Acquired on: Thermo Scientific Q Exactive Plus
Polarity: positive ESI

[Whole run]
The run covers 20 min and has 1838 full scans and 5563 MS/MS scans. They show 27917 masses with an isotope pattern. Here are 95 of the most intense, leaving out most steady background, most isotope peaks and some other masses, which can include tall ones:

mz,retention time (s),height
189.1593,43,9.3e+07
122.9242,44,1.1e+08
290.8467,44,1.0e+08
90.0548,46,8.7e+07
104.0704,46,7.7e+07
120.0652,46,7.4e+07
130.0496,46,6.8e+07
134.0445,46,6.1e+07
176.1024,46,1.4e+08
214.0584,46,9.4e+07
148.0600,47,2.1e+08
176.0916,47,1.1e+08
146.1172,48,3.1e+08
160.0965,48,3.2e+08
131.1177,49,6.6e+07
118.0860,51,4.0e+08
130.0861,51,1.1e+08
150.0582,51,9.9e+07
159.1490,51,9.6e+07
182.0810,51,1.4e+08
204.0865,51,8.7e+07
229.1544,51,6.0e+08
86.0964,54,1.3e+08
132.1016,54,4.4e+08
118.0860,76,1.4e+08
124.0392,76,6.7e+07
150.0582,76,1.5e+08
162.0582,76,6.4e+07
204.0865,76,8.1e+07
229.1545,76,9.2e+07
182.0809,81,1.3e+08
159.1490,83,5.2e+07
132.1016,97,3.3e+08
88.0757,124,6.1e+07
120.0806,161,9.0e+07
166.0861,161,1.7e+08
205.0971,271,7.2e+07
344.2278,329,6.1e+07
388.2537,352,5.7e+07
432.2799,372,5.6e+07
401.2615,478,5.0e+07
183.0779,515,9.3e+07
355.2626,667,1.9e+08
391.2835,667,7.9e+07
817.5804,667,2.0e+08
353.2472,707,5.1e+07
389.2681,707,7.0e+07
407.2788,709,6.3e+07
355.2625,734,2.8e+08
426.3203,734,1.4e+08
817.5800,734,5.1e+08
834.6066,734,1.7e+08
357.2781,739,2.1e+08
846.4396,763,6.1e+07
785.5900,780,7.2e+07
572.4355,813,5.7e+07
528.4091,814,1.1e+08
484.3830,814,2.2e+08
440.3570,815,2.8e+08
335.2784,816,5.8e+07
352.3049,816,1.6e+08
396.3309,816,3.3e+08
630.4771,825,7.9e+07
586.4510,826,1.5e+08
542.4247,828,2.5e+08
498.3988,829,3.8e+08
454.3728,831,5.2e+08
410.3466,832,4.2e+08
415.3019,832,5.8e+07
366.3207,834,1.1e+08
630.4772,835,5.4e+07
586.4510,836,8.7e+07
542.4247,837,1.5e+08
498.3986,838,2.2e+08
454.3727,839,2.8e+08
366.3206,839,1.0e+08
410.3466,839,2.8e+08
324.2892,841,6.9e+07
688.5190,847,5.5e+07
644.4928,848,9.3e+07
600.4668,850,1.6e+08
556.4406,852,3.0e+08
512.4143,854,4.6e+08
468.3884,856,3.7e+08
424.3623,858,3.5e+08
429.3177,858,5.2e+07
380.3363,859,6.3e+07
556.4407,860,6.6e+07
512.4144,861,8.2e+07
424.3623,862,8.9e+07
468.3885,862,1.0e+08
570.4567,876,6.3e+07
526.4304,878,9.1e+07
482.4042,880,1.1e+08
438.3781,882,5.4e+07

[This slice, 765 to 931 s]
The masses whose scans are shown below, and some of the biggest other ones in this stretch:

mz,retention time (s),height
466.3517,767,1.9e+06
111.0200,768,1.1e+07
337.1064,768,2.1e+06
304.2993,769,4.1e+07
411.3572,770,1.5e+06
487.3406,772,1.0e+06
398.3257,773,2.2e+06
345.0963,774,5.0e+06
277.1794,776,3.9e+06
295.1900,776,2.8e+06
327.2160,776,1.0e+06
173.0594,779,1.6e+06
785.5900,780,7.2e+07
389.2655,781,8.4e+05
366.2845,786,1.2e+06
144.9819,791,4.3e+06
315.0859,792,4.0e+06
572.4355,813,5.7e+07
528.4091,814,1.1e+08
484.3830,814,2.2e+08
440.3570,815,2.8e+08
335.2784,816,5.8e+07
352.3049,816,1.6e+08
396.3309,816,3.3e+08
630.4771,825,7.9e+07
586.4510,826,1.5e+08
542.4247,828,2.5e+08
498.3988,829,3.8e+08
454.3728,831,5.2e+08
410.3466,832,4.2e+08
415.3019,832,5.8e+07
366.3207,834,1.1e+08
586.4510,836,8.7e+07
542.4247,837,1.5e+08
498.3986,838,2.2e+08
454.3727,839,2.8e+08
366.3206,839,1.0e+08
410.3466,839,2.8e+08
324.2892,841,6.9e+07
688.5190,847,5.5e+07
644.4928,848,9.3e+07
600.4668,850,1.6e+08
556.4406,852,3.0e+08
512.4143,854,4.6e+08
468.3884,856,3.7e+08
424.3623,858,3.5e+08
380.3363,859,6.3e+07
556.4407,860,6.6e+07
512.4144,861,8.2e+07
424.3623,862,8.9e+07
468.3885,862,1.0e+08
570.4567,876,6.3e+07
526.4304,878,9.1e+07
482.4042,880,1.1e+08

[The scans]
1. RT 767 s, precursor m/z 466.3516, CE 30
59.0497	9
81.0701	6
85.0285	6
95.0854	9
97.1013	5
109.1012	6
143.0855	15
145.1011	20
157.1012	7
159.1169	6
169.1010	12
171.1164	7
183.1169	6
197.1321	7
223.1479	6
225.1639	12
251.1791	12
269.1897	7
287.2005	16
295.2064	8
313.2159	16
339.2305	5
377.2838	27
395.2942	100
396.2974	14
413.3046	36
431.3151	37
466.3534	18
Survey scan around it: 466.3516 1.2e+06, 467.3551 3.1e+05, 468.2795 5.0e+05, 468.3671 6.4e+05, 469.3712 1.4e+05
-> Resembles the [M+NH4]+ spectrum of trihydroxycholestanoic acid (CC(CCCC(C)C1CCC2C3C(O)CC4CC(O)CCC4(C)C3CC(O)C12C)C(=O)O, m/z 468.3684); the precursor differs by -H2. 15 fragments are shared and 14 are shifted. That gives C27H44O5 ([M+NH4]+). The link is tentative.
Peak formulas, by exact mass: 81.0701 C6H9+; 95.0854 C7H11+; 97.1013 C7H13+; 109.1012 C8H13+; 143.0855 C11H11+; 145.1011 C11H13+; 157.1012 C12H13+; 159.1169 C12H15+; 169.1010 C13H13+; 171.1164 C13H15+; 183.1169 C14H15+; 197.1321 C15H17+; 223.1479 C17H19+; 225.1639 C17H21+; 251.1791 C19H23+; 377.2838 C27H37O+; 395.2942 C27H39O2+; 413.3046 C27H41O3+ (loss of 2 H2O + NH3); 431.3151 C27H43O4+ (loss of H2O + NH3); 466.3534 C27H48NO5+ precursor

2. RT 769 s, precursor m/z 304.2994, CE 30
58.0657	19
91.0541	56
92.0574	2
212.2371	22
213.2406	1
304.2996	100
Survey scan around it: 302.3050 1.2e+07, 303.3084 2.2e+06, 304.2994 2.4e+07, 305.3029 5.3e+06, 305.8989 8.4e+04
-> Composition C21H38N+; not identified further. Confidence 1.00. Likely class: Benzene and substituted derivatives.
Peak formulas, by exact mass: 58.0657 C3H8N+; 91.0541 C7H7+; 212.2371 C14H30N+ (loss of C7H8); 304.2996 C21H38N+ precursor

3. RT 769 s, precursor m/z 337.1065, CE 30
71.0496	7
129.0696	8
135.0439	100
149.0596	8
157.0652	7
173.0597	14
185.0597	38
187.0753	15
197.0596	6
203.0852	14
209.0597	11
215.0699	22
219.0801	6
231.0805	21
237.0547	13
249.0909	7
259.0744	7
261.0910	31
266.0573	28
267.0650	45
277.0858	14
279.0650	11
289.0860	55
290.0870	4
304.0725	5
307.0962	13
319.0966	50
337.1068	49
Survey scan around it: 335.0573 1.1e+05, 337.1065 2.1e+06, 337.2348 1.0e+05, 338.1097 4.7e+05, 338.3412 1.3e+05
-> Putatively Sesamin (C20H18O6, [M+H-H2O]+): c1cc2c(cc1C1OCC3C(c4ccc5c(c4)OCO5)OCC13)OCO2.
Peak formulas, by exact mass: 71.0496 C4H7O+; 129.0696 C10H9+; 135.0439 C8H7O2+; 149.0596 C9H9O2+; 157.0652 C11H9O+; 173.0597 C11H9O2+; 185.0597 C12H9O2+; 187.0753 C12H11O2+; 197.0596 C13H9O2+; 203.0852 C16H11+; 209.0597 C14H9O2+; 215.0699 C13H11O3+; 219.0801 C16H11O+; 231.0805 C17H11O+; 237.0547 C15H9O3+; 249.0909 C17H13O2+ (loss of C3H4O3); 259.0744 C18H11O2+ (loss of C2H6O3); 261.0910 C18H13O2+ (loss of C2H4O3); 266.0573 C16H10O4+•; 267.0650 C16H11O4+ (loss of C4H6O); 277.0858 C18H13O3+ (loss of C2H4O2); 279.0650 C17H11O4+ (loss of C3H6O); 289.0860 C19H13O3+ (loss of CH4O2); 307.0962 C19H15O4+ (loss of CH2O); 319.0966 C20H15O4+ (loss of H2O); 337.1068 C20H17O5+ precursor

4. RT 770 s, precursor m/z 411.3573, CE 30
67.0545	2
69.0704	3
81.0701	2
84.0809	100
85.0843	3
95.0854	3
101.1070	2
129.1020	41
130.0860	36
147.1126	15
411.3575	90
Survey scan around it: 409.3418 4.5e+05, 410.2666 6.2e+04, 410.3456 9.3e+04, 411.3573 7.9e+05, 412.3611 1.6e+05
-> C24H47N2O3+; most likely C24H46N2O3 as [M+H]+. No structure assigned. Confidence 1.00.
Peak formulas, by exact mass: 84.0809 C5H10N+; 129.1020 C6H13N2O+; 130.0860 C6H12NO2+; 147.1126 C6H15N2O2+; 411.3575 C24H47N2O3+ precursor

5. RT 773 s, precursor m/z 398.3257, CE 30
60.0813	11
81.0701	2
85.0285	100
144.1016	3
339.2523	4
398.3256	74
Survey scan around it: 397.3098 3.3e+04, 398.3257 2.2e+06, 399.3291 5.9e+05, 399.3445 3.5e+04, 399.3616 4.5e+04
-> Composition C23H44NO4+; not identified further. Confidence 1.00.
Peak formulas, by exact mass: 60.0813 C3H10N+; 85.0285 C4H5O2+; 398.3256 C23H44NO4+ precursor

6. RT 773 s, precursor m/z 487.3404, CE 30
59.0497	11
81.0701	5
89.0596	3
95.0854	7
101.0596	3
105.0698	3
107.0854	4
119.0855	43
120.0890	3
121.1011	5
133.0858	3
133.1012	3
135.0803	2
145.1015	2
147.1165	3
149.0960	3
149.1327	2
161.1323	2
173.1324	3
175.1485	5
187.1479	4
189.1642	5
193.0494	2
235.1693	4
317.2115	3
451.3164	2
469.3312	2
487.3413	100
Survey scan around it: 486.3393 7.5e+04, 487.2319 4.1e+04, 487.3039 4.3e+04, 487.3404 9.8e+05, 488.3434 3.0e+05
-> [M+H]+ of C30H46O5; a weak lead is CC1(C(=O)O)CCC2(C)CCC3(C)C(=CC(=O)C4C5(C)CC(O)C(O)C(C)(C)C5CCC43C)C2C1 or something close to it. Confidence 0.51. Likely class: Prenol lipids.
Possible structures for C30H46O5 [M+H]+ (probability): CC1(C(=O)O)CCC2(C)CCC3(C)C(=CC(=O)C4C5(C)CC(O)C(O)C(C)(C)C5CCC43C)C2C1, p=0.09; 24-Hydroxyglycyrrhetic acid, CC1(C(=O)O)CCC2(C)CCC3(C)C(=CC(=O)C4C5(C)CCC(O)C(C)(CO)C5CCC43C)C2C1, p=0.09; CC1(C(=O)O)CCC2(C)CCC3(C)C(=CC(=O)C4C5(C)CCC(O)(O)C(C)(C)C5CCC43C)C2C1, p=0.07; CC1(C(=O)O)CCC2(C)CCC3(C)C(=CC(=O)C4C5(C)C(O)CC(O)C(C)(C)C5CCC43C)C2C1, p=0.05; CC1CCC2(C(=O)O)CCC3(C)C(=CC(=O)C4C5(C)CC(O)C(O)C(C)(C)C5CCC43C)C2C1C, p=0.04; none of these, p=0.66
Peak formulas, by exact mass: 59.0497 C3H7O+; 81.0701 C6H9+; 95.0854 C7H11+; 101.0596 C5H9O2+; 105.0698 C8H9+; 107.0854 C8H11+; 119.0855 C9H11+; 121.1011 C9H13+; 133.1012 C10H13+; 135.0803 C9H11O+; 145.1015 C11H13+; 147.1165 C11H15+; 149.0960 C10H13O+; 149.1327 C11H17+; 161.1323 C12H17+; 173.1324 C13H17+; 175.1485 C13H19+; 187.1479 C14H19+; 189.1642 C14H21+; 193.0494 C10H9O4+; 235.1693 C15H23O2+; 317.2115 C20H29O3+; 469.3312 C30H45O4+ (loss of H2O); 487.3413 C30H47O5+ precursor

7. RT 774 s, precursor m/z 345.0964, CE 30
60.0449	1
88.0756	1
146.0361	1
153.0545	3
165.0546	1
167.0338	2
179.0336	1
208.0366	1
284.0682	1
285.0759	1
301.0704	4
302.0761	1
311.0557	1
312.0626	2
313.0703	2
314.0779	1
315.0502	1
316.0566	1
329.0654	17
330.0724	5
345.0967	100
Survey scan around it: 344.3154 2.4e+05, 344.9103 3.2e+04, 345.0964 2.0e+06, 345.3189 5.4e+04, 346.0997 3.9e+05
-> Neutral formula C18H16O7 ([M+H]+); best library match Quercetin 3',4',7-trimethyl ether, SMILES COc1cc(O)c2c(=O)c(O)c(-c3ccc(OC)c(OC)c3)oc2c1.
Peak formulas, by exact mass: 153.0545 C8H9O3+; 165.0546 C9H9O3+; 167.0338 C8H7O4+; 179.0336 C9H7O4+; 285.0759 C16H13O5+ (loss of C2H4O2); 301.0704 C16H13O6+ (loss of C2H4O); 311.0557 C17H11O6+; 312.0626 C17H12O6+•; 313.0703 C17H13O6+ (loss of CH4O); 315.0502 C16H11O7+ (loss of C2H6); 329.0654 C17H13O7+ (loss of CH4); 330.0724 C17H14O7+•; 345.0967 C18H17O7+ precursor

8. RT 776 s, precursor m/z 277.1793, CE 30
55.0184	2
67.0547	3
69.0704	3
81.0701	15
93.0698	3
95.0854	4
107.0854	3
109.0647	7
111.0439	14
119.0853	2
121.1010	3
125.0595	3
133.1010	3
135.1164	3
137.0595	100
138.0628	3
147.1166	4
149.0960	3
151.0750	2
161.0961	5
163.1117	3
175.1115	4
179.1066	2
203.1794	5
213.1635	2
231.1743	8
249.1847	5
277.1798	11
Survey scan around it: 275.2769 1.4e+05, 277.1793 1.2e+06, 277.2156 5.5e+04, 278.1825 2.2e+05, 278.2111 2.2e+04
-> Composition C17H25O3+; not identified further. Confidence 1.00.
Peak formulas, by exact mass: 81.0701 C6H9+; 109.0647 C7H9O+; 111.0439 C6H7O2+; 137.0595 C8H9O2+; 147.1166 C11H15+; 161.0961 C11H13O+; 175.1115 C12H15O+; 203.1794 C15H23+ (loss of C2H2O3); 231.1743 C16H23O+ (loss of CH2O2); 249.1847 C16H25O2+ (loss of CO); 277.1798 C17H25O3+ precursor

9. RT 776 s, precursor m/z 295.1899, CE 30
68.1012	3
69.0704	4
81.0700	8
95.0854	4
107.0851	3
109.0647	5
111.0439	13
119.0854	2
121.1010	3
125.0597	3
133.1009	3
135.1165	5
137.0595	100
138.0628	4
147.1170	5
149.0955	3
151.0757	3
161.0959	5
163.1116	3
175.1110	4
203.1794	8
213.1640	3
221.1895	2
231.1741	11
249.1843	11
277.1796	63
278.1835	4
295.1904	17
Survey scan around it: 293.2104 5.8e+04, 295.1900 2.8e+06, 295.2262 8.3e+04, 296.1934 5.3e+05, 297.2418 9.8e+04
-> Composition C17H27O4+; not identified further. Confidence 0.99.
Peak formulas, by exact mass: 81.0700 C6H9+; 109.0647 C7H9O+; 111.0439 C6H7O2+; 135.1165 C10H15+; 137.0595 C8H9O2+; 147.1170 C11H15+; 161.0959 C11H13O+; 203.1794 C15H23+ (loss of C2H4O4); 231.1741 C16H23O+ (loss of CH2O2 + H2O); 249.1843 C16H25O2+ (loss of CH2O2); 277.1796 C17H25O3+ (loss of H2O); 295.1904 C17H27O4+ precursor

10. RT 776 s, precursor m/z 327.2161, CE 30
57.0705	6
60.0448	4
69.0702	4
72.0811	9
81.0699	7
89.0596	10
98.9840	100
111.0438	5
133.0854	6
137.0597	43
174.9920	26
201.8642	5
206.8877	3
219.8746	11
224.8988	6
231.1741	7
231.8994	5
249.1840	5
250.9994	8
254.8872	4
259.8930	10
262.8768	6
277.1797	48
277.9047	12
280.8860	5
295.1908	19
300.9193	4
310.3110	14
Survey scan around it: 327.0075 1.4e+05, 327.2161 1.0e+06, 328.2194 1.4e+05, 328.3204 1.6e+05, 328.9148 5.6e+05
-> Best ion formula, uncertain: C18H31O5+. The call may need more than this one scan. Much of the strong signal is not assigned to this ion.

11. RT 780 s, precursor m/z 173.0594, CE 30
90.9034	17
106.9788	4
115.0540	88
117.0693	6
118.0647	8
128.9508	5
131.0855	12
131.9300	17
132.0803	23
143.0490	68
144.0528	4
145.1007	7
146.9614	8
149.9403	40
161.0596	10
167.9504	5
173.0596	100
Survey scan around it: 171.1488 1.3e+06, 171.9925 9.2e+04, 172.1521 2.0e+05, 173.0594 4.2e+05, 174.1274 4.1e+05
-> Best ion formula, uncertain: C11H9O2+. The call may need more than this one scan. Confidence 0.84.
Peak formulas, by exact mass: 115.0540 C9H7+ (loss of C2H2O2); 117.0693 C9H9+ (loss of C2O2); 143.0490 C10H7O+ (loss of CH2O); 173.0596 C11H9O2+ precursor

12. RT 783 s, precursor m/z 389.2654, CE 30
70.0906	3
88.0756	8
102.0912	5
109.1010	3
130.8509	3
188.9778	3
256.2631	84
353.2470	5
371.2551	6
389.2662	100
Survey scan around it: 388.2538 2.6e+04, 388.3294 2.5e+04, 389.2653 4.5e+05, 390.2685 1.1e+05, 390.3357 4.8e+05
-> Fragments with one fitting formula: 102.0912 C5H12NO+, 88.0756 C4H10NO+. Formula candidates: C19H37N2O6+ 0.28.

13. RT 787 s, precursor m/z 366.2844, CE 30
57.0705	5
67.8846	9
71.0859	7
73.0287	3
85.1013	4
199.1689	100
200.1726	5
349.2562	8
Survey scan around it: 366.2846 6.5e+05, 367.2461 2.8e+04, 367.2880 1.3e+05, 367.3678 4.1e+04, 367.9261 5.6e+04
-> [M+NH4]+ of C18H36O6; a weak lead is 2-[2-[2-(2-hydroxyethoxy)ethoxy]ethoxy]ethyl decanoate, CCCCCCCCCC(=O)OCCOCCOCCOCCO or something close to it. Confidence 0.51. Likely class: Fatty Acyls.
Possible structures for C18H36O6 [M+NH4]+ (probability): 2-[2-[2-(2-hydroxyethoxy)ethoxy]ethoxy]ethyl decanoate, CCCCCCCCCC(=O)OCCOCCOCCOCCO, p=0.43; none of these, p=0.57
Peak formulas, by exact mass: 57.0705 C4H9+; 71.0859 C5H11+; 85.1013 C6H13+; 199.1689 C12H23O2+

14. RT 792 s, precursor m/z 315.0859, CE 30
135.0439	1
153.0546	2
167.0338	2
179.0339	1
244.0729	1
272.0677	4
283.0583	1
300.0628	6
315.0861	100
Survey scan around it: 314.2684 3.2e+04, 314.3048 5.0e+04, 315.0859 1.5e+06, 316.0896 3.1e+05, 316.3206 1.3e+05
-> [M+H]+ of C17H14O6; probably COc1ccc(-c2oc3cc(OC)cc(O)c3c(=O)c2O)cc1 or a near isomer. Confidence 0.75.
Possible structures for C17H14O6 [M+H]+ (probability): COc1ccc(-c2oc3cc(OC)cc(O)c3c(=O)c2O)cc1, p=0.49; none of these, p=0.51
Peak formulas, by exact mass: 135.0439 C8H7O2+; 153.0546 C8H9O3+; 167.0338 C8H7O4+; 179.0339 C9H7O4+; 244.0729 C14H12O4+•; 272.0677 C15H12O5+•; 300.0628 C16H12O6+•; 315.0861 C17H15O6+ precursor

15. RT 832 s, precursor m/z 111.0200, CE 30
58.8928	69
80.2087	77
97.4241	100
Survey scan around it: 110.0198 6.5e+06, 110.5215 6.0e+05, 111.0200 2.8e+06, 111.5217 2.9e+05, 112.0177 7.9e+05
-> Likely inorganic or metal-containing ion. This scan alone may not settle the call. Confidence 0.78.

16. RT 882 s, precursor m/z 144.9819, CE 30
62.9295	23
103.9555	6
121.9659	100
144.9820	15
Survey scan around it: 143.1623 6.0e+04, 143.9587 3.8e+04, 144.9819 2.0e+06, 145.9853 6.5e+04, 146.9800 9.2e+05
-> Likely inorganic or metal-containing ion. Confidence 0.80.

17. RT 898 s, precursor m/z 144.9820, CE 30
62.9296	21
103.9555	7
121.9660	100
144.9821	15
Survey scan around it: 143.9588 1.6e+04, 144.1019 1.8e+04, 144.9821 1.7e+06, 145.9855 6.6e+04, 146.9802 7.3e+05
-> Likely inorganic or metal-containing ion. Confidence 0.80.

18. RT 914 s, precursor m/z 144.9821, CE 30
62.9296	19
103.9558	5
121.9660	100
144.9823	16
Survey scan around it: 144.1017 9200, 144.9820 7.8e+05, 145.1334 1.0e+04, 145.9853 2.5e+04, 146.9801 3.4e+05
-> Likely inorganic or metal-containing ion. Confidence 0.80.

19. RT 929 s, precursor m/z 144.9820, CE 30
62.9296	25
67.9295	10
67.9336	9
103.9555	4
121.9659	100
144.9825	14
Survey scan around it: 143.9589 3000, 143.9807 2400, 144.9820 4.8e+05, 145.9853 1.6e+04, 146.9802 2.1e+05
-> Likely inorganic or metal-containing ion. Confidence 0.65.

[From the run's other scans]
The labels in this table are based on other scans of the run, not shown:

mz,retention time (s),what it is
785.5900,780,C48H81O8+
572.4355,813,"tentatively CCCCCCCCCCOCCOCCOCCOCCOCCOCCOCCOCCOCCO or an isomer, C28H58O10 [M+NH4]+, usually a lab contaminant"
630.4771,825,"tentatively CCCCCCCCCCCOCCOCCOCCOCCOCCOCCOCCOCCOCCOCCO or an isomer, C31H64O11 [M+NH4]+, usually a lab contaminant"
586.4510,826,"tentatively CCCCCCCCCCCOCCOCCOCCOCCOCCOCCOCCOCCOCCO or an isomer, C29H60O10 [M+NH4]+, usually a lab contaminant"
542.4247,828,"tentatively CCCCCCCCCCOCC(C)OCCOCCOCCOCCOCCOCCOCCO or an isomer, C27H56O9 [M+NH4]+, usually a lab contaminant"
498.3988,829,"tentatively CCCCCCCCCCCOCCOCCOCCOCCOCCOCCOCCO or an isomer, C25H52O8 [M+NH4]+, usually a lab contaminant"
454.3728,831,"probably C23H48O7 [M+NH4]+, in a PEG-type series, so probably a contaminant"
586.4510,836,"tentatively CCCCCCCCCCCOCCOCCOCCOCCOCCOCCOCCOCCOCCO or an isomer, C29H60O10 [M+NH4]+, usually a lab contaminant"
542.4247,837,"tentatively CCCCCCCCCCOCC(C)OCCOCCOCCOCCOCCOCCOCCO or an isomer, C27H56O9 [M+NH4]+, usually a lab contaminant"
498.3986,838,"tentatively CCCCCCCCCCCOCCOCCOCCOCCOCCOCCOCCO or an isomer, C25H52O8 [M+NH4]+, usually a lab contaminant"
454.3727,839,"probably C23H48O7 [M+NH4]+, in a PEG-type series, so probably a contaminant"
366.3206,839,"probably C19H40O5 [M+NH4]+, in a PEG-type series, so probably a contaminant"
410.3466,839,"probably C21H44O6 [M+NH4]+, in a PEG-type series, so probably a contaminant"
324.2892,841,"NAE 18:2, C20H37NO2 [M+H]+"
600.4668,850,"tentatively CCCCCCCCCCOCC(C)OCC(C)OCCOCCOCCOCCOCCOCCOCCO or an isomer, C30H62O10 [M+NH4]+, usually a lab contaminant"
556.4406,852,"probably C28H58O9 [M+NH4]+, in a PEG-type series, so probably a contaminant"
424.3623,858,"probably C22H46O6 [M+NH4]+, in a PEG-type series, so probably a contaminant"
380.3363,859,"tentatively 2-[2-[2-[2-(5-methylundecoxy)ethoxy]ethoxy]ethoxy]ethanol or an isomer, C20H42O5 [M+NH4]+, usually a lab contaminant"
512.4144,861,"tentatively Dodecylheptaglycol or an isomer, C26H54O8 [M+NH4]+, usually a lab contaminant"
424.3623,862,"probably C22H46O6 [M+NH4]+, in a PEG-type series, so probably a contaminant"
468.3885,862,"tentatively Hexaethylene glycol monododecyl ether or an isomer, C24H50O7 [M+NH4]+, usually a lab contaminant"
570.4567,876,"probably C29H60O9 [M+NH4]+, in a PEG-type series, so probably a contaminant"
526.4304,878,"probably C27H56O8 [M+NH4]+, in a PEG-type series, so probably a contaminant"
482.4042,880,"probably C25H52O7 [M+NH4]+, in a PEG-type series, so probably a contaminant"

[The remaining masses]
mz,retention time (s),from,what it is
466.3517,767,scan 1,probably C27H44O5 [M+NH4]+
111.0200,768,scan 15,probably an inorganic or metal-containing ion
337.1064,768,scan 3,"putatively Sesamin, C20H18O6 [M+H-H2O]+"
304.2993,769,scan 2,C21H38N+
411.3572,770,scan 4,probably C24H46N2O3 [M+H]+
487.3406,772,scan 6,"tentatively CC1(C(=O)O)CCC2(C)CCC3(C)C(=CC(=O)C4C5(C)CC(O)C(O)C(C)(C)C5CCC43C)C2C1 or an isomer, C30H46O5 [M+H]+"
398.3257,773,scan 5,C23H44NO4+
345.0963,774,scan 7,"putatively Quercetin 3',4',7-trimethyl ether, C18H16O7 [M+H]+"
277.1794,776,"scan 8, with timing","C17H25O3+, probably an in-source fragment of the molecule that gives 295.1900 (C17H27O4+)"
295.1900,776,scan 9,C17H27O4+
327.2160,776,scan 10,tentatively C18H31O5+ (the spectrum may be mixed)
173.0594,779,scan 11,tentatively C11H9O2+
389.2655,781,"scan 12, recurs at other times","no label (perhaps background, or a peak's tail)"
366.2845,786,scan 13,"tentatively 2-[2-[2-(2-hydroxyethoxy)ethoxy]ethoxy]ethyl decanoate or an isomer, C18H36O6 [M+NH4]+, usually a lab contaminant"
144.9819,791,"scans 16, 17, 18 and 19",probably an inorganic or metal-containing ion
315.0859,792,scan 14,"likely COc1ccc(-c2oc3cc(OC)cc(O)c3c(=O)c2O)cc1 or an isomer, C17H14O6 [M+H]+"
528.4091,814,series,"likely a PEG-type polymer or detergent, one of a series 44.026 Da apart in neutral mass"
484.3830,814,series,"likely a PEG-type polymer or detergent, one of a series 44.026 Da apart in neutral mass"
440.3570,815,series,"likely a PEG-type polymer or detergent, one of a series 44.026 Da apart in neutral mass"
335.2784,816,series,"likely a PEG-type polymer or detergent, one of a series 44.026 Da apart in neutral mass"
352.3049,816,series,"likely a PEG-type polymer or detergent, one of a series 44.026 Da apart in neutral mass"
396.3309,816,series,"likely a PEG-type polymer or detergent, one of a series 44.026 Da apart in neutral mass"
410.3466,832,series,"likely a PEG-type polymer or detergent, one of a series 44.026 Da apart in neutral mass"
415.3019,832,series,"likely a PEG-type polymer or detergent, one of a series 44.026 Da apart in neutral mass"
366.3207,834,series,"likely a PEG-type polymer or detergent, one of a series 44.026 Da apart in neutral mass"
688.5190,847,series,"likely a PEG-type polymer or detergent, one of a series 44.026 Da apart in neutral mass"
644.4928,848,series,"likely a PEG-type polymer or detergent, one of a series 44.026 Da apart in neutral mass"
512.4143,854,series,"likely a PEG-type polymer or detergent, one of a series 44.026 Da apart in neutral mass"
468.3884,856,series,"likely a PEG-type polymer or detergent, one of a series 44.026 Da apart in neutral mass"
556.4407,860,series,"likely a PEG-type polymer or detergent, one of a series 44.026 Da apart in neutral mass"